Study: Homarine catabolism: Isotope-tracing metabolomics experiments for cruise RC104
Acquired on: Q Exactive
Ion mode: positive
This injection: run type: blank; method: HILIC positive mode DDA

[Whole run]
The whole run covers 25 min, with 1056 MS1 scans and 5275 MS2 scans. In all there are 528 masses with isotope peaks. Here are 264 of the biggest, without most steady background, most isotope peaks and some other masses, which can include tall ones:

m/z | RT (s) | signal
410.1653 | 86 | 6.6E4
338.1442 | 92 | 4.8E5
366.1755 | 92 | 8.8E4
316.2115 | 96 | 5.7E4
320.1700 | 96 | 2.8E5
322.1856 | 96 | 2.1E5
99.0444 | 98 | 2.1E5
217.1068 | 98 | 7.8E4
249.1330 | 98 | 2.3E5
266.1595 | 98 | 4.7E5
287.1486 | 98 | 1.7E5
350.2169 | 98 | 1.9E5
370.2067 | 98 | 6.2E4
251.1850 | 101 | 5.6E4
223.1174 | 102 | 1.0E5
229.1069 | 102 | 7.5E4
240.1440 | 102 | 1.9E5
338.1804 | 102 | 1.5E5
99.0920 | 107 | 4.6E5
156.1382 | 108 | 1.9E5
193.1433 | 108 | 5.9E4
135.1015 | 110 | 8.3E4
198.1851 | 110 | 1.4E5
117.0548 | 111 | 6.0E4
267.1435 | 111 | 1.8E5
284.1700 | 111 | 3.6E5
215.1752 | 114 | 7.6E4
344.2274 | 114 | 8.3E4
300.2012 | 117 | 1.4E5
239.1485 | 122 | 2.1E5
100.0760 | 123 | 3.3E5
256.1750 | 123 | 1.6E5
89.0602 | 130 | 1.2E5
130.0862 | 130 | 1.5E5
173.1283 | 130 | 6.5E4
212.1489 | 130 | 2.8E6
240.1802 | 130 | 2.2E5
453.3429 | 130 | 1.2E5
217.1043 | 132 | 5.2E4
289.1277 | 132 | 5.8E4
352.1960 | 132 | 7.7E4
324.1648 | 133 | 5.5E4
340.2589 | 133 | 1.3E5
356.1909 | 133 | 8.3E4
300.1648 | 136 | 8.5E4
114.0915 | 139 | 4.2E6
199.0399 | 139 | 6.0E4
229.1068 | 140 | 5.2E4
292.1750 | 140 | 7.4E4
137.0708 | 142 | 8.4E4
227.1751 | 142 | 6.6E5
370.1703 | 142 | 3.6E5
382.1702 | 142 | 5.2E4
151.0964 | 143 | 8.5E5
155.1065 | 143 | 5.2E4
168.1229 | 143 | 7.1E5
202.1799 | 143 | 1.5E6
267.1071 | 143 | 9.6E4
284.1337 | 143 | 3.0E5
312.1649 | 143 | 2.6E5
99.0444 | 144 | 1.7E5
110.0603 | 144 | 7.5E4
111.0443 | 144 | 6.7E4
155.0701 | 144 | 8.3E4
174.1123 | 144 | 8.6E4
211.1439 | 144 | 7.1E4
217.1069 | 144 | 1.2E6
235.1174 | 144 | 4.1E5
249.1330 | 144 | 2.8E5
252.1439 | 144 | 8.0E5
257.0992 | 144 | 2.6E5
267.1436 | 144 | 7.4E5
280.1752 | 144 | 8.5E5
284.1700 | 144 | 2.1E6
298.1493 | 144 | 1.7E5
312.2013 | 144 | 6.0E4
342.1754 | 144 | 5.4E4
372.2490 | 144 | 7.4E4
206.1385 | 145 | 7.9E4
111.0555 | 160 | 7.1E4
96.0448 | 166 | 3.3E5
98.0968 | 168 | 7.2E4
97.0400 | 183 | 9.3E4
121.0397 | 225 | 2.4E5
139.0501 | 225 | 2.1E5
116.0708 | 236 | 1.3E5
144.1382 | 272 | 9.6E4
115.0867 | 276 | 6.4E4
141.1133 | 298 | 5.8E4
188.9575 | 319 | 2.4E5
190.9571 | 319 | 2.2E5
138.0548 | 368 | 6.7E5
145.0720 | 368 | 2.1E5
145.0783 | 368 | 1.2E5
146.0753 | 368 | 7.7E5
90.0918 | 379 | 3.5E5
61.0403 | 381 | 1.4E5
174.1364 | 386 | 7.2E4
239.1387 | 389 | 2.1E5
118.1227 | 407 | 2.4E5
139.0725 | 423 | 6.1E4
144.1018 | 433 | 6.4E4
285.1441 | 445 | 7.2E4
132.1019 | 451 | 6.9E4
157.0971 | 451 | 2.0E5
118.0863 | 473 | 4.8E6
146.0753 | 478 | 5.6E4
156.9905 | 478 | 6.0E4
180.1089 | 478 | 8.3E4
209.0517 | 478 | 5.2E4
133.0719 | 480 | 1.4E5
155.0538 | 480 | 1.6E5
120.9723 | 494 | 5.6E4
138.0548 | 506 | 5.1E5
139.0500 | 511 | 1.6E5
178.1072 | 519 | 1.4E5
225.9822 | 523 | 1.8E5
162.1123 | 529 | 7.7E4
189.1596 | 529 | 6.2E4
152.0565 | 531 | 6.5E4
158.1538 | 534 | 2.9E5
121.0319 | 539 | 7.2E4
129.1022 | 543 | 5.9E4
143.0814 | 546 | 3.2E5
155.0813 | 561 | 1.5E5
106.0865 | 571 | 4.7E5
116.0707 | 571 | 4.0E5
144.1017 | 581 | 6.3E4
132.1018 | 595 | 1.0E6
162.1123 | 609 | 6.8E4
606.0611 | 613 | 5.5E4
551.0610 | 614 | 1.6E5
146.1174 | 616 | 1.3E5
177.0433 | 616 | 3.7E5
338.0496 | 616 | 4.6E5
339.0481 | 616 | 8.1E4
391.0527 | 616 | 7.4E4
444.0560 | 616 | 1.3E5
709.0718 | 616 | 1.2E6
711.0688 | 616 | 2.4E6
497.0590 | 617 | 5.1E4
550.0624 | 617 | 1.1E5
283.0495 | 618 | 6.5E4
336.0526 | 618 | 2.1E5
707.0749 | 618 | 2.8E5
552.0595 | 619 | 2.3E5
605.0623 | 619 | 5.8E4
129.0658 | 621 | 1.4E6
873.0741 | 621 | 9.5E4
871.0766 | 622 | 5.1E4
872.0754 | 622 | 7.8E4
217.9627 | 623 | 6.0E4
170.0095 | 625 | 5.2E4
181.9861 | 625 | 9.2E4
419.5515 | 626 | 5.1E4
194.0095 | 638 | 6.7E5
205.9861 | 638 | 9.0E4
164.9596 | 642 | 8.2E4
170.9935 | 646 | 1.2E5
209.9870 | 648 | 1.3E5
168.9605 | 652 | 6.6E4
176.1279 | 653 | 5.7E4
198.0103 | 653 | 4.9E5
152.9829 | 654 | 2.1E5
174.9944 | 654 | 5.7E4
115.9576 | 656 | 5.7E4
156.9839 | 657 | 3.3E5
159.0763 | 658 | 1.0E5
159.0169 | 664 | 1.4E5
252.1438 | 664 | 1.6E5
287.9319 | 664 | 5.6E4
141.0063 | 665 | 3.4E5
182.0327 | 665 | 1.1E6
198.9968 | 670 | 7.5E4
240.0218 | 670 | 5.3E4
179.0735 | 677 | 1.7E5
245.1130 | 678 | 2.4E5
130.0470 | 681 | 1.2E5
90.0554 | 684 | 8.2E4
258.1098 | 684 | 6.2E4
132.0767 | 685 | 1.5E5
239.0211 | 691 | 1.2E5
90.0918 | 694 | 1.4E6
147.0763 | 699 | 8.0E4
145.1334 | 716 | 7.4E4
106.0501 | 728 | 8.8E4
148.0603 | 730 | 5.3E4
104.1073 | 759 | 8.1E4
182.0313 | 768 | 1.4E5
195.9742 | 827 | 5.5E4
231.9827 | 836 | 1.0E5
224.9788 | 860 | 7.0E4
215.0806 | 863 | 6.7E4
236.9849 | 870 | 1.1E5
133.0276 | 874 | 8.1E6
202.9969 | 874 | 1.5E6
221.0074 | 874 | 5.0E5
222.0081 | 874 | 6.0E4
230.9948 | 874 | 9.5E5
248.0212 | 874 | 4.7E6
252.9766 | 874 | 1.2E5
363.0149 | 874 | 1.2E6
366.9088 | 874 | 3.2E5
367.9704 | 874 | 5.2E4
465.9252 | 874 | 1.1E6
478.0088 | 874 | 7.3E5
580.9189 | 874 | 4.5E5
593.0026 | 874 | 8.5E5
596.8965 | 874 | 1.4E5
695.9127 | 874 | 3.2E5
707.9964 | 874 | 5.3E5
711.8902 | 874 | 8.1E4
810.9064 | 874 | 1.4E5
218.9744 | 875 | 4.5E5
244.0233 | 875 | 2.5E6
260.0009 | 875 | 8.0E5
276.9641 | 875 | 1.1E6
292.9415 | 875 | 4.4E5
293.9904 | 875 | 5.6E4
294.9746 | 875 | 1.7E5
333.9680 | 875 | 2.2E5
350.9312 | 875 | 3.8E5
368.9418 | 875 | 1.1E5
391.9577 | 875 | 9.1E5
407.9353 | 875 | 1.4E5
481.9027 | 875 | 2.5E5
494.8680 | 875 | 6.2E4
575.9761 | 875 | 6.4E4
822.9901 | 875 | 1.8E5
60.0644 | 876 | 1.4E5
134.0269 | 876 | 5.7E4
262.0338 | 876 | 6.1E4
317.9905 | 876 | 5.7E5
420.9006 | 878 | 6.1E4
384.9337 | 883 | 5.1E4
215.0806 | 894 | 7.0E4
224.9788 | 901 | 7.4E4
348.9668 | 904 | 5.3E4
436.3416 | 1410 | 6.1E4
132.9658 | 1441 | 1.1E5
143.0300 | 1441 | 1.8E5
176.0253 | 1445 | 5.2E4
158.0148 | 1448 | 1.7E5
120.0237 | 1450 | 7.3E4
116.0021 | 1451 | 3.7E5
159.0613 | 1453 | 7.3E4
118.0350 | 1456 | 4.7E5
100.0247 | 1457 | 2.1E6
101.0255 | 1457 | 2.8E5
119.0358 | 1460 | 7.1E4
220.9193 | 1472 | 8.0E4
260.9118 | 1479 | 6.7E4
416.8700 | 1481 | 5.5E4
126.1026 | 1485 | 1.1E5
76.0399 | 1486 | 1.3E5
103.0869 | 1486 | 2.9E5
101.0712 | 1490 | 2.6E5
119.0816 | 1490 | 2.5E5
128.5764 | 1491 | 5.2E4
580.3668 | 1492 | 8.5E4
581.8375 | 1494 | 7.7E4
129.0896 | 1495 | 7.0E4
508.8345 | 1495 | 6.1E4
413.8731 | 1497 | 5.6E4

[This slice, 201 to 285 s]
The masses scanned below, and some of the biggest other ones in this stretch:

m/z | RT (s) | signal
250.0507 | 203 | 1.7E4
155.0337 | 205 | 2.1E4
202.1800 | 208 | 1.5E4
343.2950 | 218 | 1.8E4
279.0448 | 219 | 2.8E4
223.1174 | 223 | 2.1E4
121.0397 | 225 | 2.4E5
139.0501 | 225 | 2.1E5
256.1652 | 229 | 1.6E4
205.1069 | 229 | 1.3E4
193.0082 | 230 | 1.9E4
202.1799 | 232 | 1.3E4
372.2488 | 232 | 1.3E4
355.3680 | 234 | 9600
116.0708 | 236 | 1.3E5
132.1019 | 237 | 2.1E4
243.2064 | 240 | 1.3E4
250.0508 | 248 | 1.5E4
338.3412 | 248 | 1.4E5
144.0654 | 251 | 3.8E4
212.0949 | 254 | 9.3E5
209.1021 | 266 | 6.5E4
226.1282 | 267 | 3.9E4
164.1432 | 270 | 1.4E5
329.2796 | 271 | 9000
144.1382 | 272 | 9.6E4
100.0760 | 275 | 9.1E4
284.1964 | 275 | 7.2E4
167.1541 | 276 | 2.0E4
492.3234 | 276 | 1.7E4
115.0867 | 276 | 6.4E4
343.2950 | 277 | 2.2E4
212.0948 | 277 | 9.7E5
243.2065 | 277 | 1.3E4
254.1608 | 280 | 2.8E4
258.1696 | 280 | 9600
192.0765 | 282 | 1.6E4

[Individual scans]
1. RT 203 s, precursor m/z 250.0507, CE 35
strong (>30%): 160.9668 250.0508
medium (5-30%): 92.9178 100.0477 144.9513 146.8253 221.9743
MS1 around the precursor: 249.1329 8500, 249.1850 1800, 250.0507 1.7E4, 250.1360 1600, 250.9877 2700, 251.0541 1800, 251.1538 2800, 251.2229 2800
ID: Reads as inorganic or metal-containing ion. Estimated probability 0.65.

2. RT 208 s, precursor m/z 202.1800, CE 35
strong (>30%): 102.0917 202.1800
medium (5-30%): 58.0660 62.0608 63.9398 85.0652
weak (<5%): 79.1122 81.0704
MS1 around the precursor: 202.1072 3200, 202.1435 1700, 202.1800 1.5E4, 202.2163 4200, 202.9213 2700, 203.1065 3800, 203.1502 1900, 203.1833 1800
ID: Likely 4-Hydroxy-1-(2-hydroxyethyl)-2,2,6,6-tetramethylpiperidine, CC1(C)CC(O)CC(C)(C)N1CCO (C11H23NO2, [M+H]+). Estimated probability 0.76. Likely class: Piperidines.
Ranked candidates for C11H23NO2 [M+H]+:
- 0.76 4-Hydroxy-1-(2-hydroxyethyl)-2,2,6,6-tetramethylpiperidine, CC1(C)CC(O)CC(C)(C)N1CCO
- 0.04 1-(2-hydroxyethyl)-2,2,5,6-tetramethylpiperidin-4-ol, CC1C(O)CC(C)(C)N(CCO)C1C
- 0.04 1-(2-hydroxyethyl)-2,2,5,5-tetramethylpiperidin-4-ol, CC1(C)CN(CCO)C(C)(C)CC1O
- 0.16 something else
Peak assignments:
- 58.0660: C3H8N+
- 62.0608: C2H8NO+
- 81.0704: C6H9+
- 85.0652: C5H9O+
- 102.0917: C5H12NO+
- 202.1800: precursor

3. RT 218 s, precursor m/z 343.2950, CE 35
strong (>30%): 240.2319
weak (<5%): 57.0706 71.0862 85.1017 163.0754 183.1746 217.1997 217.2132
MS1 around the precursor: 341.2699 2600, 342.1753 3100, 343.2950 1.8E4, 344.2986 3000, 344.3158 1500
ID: Ion formula C19H39N2O3+; adduct and structure open. Estimated probability 1.00.
Peak assignments:
- 240.2319: C15H30NO+

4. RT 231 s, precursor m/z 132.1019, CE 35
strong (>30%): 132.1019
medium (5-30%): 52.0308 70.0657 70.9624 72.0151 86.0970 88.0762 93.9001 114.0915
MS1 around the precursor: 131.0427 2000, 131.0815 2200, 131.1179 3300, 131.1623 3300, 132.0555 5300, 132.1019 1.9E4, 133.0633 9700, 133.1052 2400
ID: Likely formula C6H13NO2 ([M+H]+, ion C6H14NO2+). Estimated probability 0.82.
Ranked candidates for C6H13NO2 [M+H]+:
- 0.08 3-(3-hydroxypropylamino)propanal, O=CCCNCCCO
- 0.06 4-(2-Hydroxyethyl)morpholine, OCCN1CCOCC1
- 0.86 something else
Peak assignments:
- 70.0657: C4H8N+ loss of C2H6O2
- 86.0970: C5H12N+ loss of CH2O2
- 88.0762: C4H10NO+ loss of C2H4O
- 114.0915: C6H12NO+ loss of H2O
- 132.1019: precursor

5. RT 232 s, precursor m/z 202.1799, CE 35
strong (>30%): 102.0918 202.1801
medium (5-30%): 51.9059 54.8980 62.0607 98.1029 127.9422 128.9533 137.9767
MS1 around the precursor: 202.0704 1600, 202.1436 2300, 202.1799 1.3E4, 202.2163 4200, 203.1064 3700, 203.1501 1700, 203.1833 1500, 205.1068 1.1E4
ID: Likely 4-Hydroxy-1-(2-hydroxyethyl)-2,2,6,6-tetramethylpiperidine, CC1(C)CC(O)CC(C)(C)N1CCO (C11H23NO2, [M+H]+).

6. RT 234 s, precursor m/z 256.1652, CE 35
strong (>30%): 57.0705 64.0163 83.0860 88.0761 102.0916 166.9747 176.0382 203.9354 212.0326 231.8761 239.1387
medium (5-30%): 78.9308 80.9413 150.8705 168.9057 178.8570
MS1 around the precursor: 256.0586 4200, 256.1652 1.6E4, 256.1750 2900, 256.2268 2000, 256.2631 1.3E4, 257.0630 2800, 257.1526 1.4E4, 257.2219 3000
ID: Best ion formula, uncertain: C12H22N3O3+. The spectrum may be mixed.

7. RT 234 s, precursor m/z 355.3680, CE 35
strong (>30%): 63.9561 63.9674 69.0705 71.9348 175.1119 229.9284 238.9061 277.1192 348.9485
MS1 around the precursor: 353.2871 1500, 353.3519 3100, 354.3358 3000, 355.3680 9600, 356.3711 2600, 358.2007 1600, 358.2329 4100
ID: Ion formula C22H47N2O+; adduct and structure open. This ion alone may not settle the call. Some main peaks are unassigned, so the spectrum may be mixed.

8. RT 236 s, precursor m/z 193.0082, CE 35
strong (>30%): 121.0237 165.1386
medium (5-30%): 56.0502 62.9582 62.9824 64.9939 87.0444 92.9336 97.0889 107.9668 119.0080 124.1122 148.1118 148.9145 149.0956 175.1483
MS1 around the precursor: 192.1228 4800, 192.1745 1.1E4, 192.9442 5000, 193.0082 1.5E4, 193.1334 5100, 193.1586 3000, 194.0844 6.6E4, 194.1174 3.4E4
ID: No annotation. The spectrum may be mixed.

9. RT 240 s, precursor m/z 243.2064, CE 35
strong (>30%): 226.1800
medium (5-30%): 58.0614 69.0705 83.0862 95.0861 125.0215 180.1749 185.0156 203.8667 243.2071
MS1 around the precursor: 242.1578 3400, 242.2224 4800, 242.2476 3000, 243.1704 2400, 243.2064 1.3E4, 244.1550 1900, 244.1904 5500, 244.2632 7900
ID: Ion formula C13H27N2O2+; adduct and structure open. Estimated probability 0.99.
Peak assignments:
- 69.0705: C5H9+
- 83.0862: C6H11+
- 95.0861: C7H11+
- 180.1749: C12H22N+ loss of CH5NO2
- 226.1800: C13H24NO2+ loss of NH3
- 243.2071: precursor

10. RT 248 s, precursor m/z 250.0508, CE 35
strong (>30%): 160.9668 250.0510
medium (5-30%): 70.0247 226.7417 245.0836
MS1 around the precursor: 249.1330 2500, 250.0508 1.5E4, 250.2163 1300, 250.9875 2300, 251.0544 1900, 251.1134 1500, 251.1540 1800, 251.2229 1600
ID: Ion formula C7H17KNO4S+; adduct and structure open. This ion alone may not settle the call. Estimated probability 0.98.
Peak assignments:
- 160.9668: C3H6KO3S+ loss of C4H11NO
- 250.0510: precursor

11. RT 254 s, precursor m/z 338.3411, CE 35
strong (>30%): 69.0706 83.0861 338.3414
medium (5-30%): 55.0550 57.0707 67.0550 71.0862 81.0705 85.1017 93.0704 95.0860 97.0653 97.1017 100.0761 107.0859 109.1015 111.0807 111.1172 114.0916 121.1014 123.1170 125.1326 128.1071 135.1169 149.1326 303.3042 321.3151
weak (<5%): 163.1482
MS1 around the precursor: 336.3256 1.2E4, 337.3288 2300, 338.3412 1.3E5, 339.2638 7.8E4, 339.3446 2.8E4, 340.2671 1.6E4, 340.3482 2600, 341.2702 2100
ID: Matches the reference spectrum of FA 22:1 amide: C22H43NO, ion [M+H]+.
Peak assignments:
- 55.0550: C4H7+
- 57.0707: C4H9+
- 67.0550: C5H7+
- 69.0706: C5H9+
- 71.0862: C5H11+
- 81.0705: C6H9+
- 83.0861: C6H11+
- 85.1017: C6H13+
- 93.0704: C7H9+
- 95.0860: C7H11+
- 97.0653: C6H9O+
- 97.1017: C7H13+
- 100.0761: C5H10NO+
- 107.0859: C8H11+
- 109.1015: C8H13+
- 111.0807: C7H11O+
- 111.1172: C8H15+
- 114.0916: C6H12NO+
- 121.1014: C9H13+
- 123.1170: C9H15+
- 125.1326: C9H17+
- 128.1071: C7H14NO+
- 135.1169: C10H15+
- 149.1326: C11H17+
- 163.1482: C12H19+
- 321.3151: C22H41O+ loss of NH3
- 338.3414: precursor

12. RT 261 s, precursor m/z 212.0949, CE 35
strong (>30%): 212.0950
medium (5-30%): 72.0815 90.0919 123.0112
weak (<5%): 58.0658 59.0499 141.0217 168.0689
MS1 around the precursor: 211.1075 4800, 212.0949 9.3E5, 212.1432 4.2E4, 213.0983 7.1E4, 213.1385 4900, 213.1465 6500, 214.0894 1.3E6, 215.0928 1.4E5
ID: Ion formula C7H18NO4S+; adduct and structure open. Estimated probability 1.00.
Peak assignments:
- 58.0658: C3H8N+
- 59.0499: C3H7O+
- 72.0815: C4H10N+
- 90.0919: C4H12NO+
- 123.0112: C3H7O3S+ loss of C4H11NO
- 141.0217: C3H9O4S+ loss of C4H9N
- 168.0689: C5H14NO3S+ loss of C2H4O
- 212.0950: precursor

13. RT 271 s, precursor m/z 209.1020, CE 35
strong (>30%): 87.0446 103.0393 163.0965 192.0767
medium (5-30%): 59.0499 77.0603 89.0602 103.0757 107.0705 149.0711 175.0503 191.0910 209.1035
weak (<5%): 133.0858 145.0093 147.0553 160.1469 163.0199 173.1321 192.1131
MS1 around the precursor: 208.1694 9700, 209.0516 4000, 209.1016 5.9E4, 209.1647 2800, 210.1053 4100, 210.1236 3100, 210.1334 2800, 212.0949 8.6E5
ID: Ion formula C9H13N4O2+; adduct and structure open. Estimated probability 0.99.
Peak assignments:
- 59.0499: C3H7O+
- 77.0603: C3H9O2+
- 87.0446: C4H7O2+
- 103.0757: C5H11O2+
- 147.0553: C8H7N2O+ loss of CH6N2O
- 149.0711: C8H9N2O+ loss of CH4N2O
- 192.0767: C9H10N3O2+ loss of NH3
- 209.1035: precursor

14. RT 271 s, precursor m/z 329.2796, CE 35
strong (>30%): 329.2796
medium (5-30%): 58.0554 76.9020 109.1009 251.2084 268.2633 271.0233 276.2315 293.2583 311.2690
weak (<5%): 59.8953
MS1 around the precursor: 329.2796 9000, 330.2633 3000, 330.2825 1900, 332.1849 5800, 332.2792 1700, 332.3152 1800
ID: Ion formula C18H37N2O3+; adduct and structure open.

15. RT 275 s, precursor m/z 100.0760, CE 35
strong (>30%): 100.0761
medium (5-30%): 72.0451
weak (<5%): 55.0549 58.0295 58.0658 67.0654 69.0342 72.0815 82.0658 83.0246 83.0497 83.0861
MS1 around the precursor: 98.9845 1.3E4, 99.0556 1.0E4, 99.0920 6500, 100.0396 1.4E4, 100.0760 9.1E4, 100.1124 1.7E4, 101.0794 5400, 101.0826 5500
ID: Likely formula C5H9NO ([M+H]+, ion C5H10NO+). Estimated probability 0.88.
Ranked candidates for C5H9NO [M+H]+:
- 0.17 Butyl isocyanate, CCCCN=C=O
- 0.07 4-ethylazetidin-2-one, CCC1CC(=O)N1
- 0.76 something else
Peak assignments:
- 55.0549: C4H7+ loss of CH3NO
- 58.0295: C2H4NO+ loss of C3H6
- 58.0658: C3H8N+ loss of C2H2O
- 69.0342: C4H5O+ loss of CH5N
- 72.0451: C3H6NO+ loss of C2H4
- 72.0815: C4H10N+ loss of CO
- 82.0658: C5H8N+ loss of H2O
- 83.0497: C5H7O+ loss of NH3
- 100.0761: precursor

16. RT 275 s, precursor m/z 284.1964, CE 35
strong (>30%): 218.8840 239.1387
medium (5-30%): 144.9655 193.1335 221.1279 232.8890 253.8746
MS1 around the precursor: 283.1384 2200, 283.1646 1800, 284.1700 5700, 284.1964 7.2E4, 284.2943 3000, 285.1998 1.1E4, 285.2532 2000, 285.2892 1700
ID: Best ion formula, uncertain: C14H26N3O3+. Estimated probability 0.86.
Peak assignments:
- 193.1335: C11H17N2O+ loss of C3H9NO2
- 239.1387: C12H19N2O3+ loss of C2H7N

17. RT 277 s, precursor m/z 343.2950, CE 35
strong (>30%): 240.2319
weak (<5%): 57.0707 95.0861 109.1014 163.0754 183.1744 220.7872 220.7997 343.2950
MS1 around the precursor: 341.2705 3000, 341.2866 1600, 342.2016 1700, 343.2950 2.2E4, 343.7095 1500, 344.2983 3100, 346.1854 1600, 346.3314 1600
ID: Ion formula C19H39N2O3+; adduct and structure open. Estimated probability 1.00. Likely class: Carboxylic acids and derivatives.
Peak assignments:
- 240.2319: C15H30NO+
- 343.2950: precursor

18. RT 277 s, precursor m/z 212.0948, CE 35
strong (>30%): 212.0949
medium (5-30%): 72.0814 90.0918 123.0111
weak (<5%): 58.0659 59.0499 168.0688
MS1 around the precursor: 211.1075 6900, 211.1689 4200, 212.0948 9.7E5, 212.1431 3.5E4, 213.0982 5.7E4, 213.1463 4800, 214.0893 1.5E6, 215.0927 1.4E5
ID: Ion formula C7H18NO4S+; adduct and structure open. Estimated probability 1.00. Likely class: Organic sulfonic acids and derivatives.
Peak assignments:
- 58.0659: C3H8N+
- 59.0499: C3H7O+
- 72.0814: C4H10N+
- 90.0918: C4H12NO+
- 123.0111: C3H7O3S+ loss of C4H11NO
- 168.0688: C5H14NO3S+ loss of C2H4O
- 212.0949: precursor

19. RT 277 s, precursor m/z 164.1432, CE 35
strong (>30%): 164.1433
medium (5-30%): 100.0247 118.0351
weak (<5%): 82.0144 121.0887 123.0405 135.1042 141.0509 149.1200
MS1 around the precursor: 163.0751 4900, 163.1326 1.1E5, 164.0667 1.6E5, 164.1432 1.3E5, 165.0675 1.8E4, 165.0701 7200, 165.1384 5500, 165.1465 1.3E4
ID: Best ion formula, uncertain: C11H18N+. This spectrum alone may not be enough to confirm it. The spectrum may be mixed.

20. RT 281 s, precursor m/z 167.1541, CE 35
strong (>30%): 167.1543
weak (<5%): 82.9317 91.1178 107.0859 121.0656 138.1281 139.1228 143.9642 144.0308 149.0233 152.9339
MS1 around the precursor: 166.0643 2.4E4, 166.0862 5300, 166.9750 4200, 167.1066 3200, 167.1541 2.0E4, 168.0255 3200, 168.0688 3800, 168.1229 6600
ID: Best ion formula, uncertain: C10H19N2+.

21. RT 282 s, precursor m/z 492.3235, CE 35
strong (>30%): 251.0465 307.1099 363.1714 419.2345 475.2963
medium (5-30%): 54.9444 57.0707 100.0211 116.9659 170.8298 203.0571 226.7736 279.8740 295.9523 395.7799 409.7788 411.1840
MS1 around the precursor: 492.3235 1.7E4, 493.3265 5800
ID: Likely formula C28H43O4P ([M+NH4]+, ion C28H47NO4P+).

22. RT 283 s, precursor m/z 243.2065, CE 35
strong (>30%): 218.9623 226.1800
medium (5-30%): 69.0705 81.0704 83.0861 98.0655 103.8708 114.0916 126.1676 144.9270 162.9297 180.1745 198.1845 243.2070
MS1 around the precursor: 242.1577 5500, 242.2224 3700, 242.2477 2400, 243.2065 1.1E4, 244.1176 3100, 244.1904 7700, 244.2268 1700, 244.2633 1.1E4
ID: Ion formula C13H27N2O2+; adduct and structure open. Estimated probability 0.92.
Ranked candidates for C13H26N2O2 [M+H]+:
- 0.11 N'-octylpentanediamide, CCCCCCCCNC(=O)CCCC(N)=O
- 0.89 something else
Peak assignments:
- 69.0705: C5H9+
- 81.0704: C6H9+
- 83.0861: C6H11+
- 114.0916: C6H12NO+
- 180.1745: C12H22N+ loss of CH5NO2
- 226.1800: C13H24NO2+ loss of NH3
- 243.2070: precursor

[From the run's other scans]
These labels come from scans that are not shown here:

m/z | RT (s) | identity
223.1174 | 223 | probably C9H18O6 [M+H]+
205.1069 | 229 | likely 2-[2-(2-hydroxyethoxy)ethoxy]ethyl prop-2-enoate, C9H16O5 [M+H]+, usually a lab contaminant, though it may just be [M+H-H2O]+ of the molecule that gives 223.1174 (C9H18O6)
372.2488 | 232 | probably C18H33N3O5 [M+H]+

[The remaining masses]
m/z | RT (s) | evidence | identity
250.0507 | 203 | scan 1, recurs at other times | probably an inorganic or metal-containing ion (perhaps background, or a peak's tail)
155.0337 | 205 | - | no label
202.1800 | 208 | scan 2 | likely 4-Hydroxy-1-(2-hydroxyethyl)-2,2,6,6-tetramethylpiperidine, C11H23NO2 [M+H]+, usually a lab contaminant
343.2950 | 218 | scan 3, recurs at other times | C19H39N2O3+ (perhaps background, or a peak's tail)
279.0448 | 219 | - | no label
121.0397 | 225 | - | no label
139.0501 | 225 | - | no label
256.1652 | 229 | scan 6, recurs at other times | tentatively C12H22N3O3+ (the spectrum may be mixed) (perhaps background, or a peak's tail)
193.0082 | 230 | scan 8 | no label
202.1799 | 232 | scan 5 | likely 4-Hydroxy-1-(2-hydroxyethyl)-2,2,6,6-tetramethylpiperidine, C11H23NO2 [M+H]+, usually a lab contaminant
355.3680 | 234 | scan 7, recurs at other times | probably C22H47N2O+ (the spectrum may be mixed) (perhaps background, or a peak's tail)
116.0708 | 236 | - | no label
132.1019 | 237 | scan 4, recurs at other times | probably C6H13NO2 [M+H]+ (perhaps background, or a peak's tail)
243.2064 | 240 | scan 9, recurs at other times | C13H27N2O2+ (perhaps background, or a peak's tail)
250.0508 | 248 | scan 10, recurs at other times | probably C7H17KNO4S+ (perhaps background, or a peak's tail)
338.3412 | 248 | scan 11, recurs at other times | putatively FA 22:1 amide, C22H43NO [M+H]+, usually a lab contaminant (perhaps background, or a peak's tail)
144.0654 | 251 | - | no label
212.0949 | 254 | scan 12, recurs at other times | C7H18NO4S+ (perhaps background, or a peak's tail)
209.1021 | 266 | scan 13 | C9H13N4O2+
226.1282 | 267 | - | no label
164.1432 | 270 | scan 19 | tentatively C11H18N+ (the spectrum may be mixed)
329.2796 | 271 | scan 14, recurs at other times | probably C18H37N2O3+ (perhaps background, or a peak's tail)
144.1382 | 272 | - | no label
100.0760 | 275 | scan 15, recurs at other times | probably C5H9NO [M+H]+ (perhaps background, or a peak's tail)
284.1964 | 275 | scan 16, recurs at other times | tentatively C14H26N3O3+ (perhaps background, or a peak's tail)
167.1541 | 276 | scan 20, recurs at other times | tentatively C10H19N2+ (perhaps background, or a peak's tail)
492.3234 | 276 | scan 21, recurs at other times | probably C28H43O4P [M+NH4]+ (perhaps background, or a peak's tail)
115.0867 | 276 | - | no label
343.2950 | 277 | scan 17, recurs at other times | C19H39N2O3+ (perhaps background, or a peak's tail)
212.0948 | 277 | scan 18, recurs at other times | C7H18NO4S+ (perhaps background, or a peak's tail)
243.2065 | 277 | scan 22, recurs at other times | C13H27N2O2+ (perhaps background, or a peak's tail)
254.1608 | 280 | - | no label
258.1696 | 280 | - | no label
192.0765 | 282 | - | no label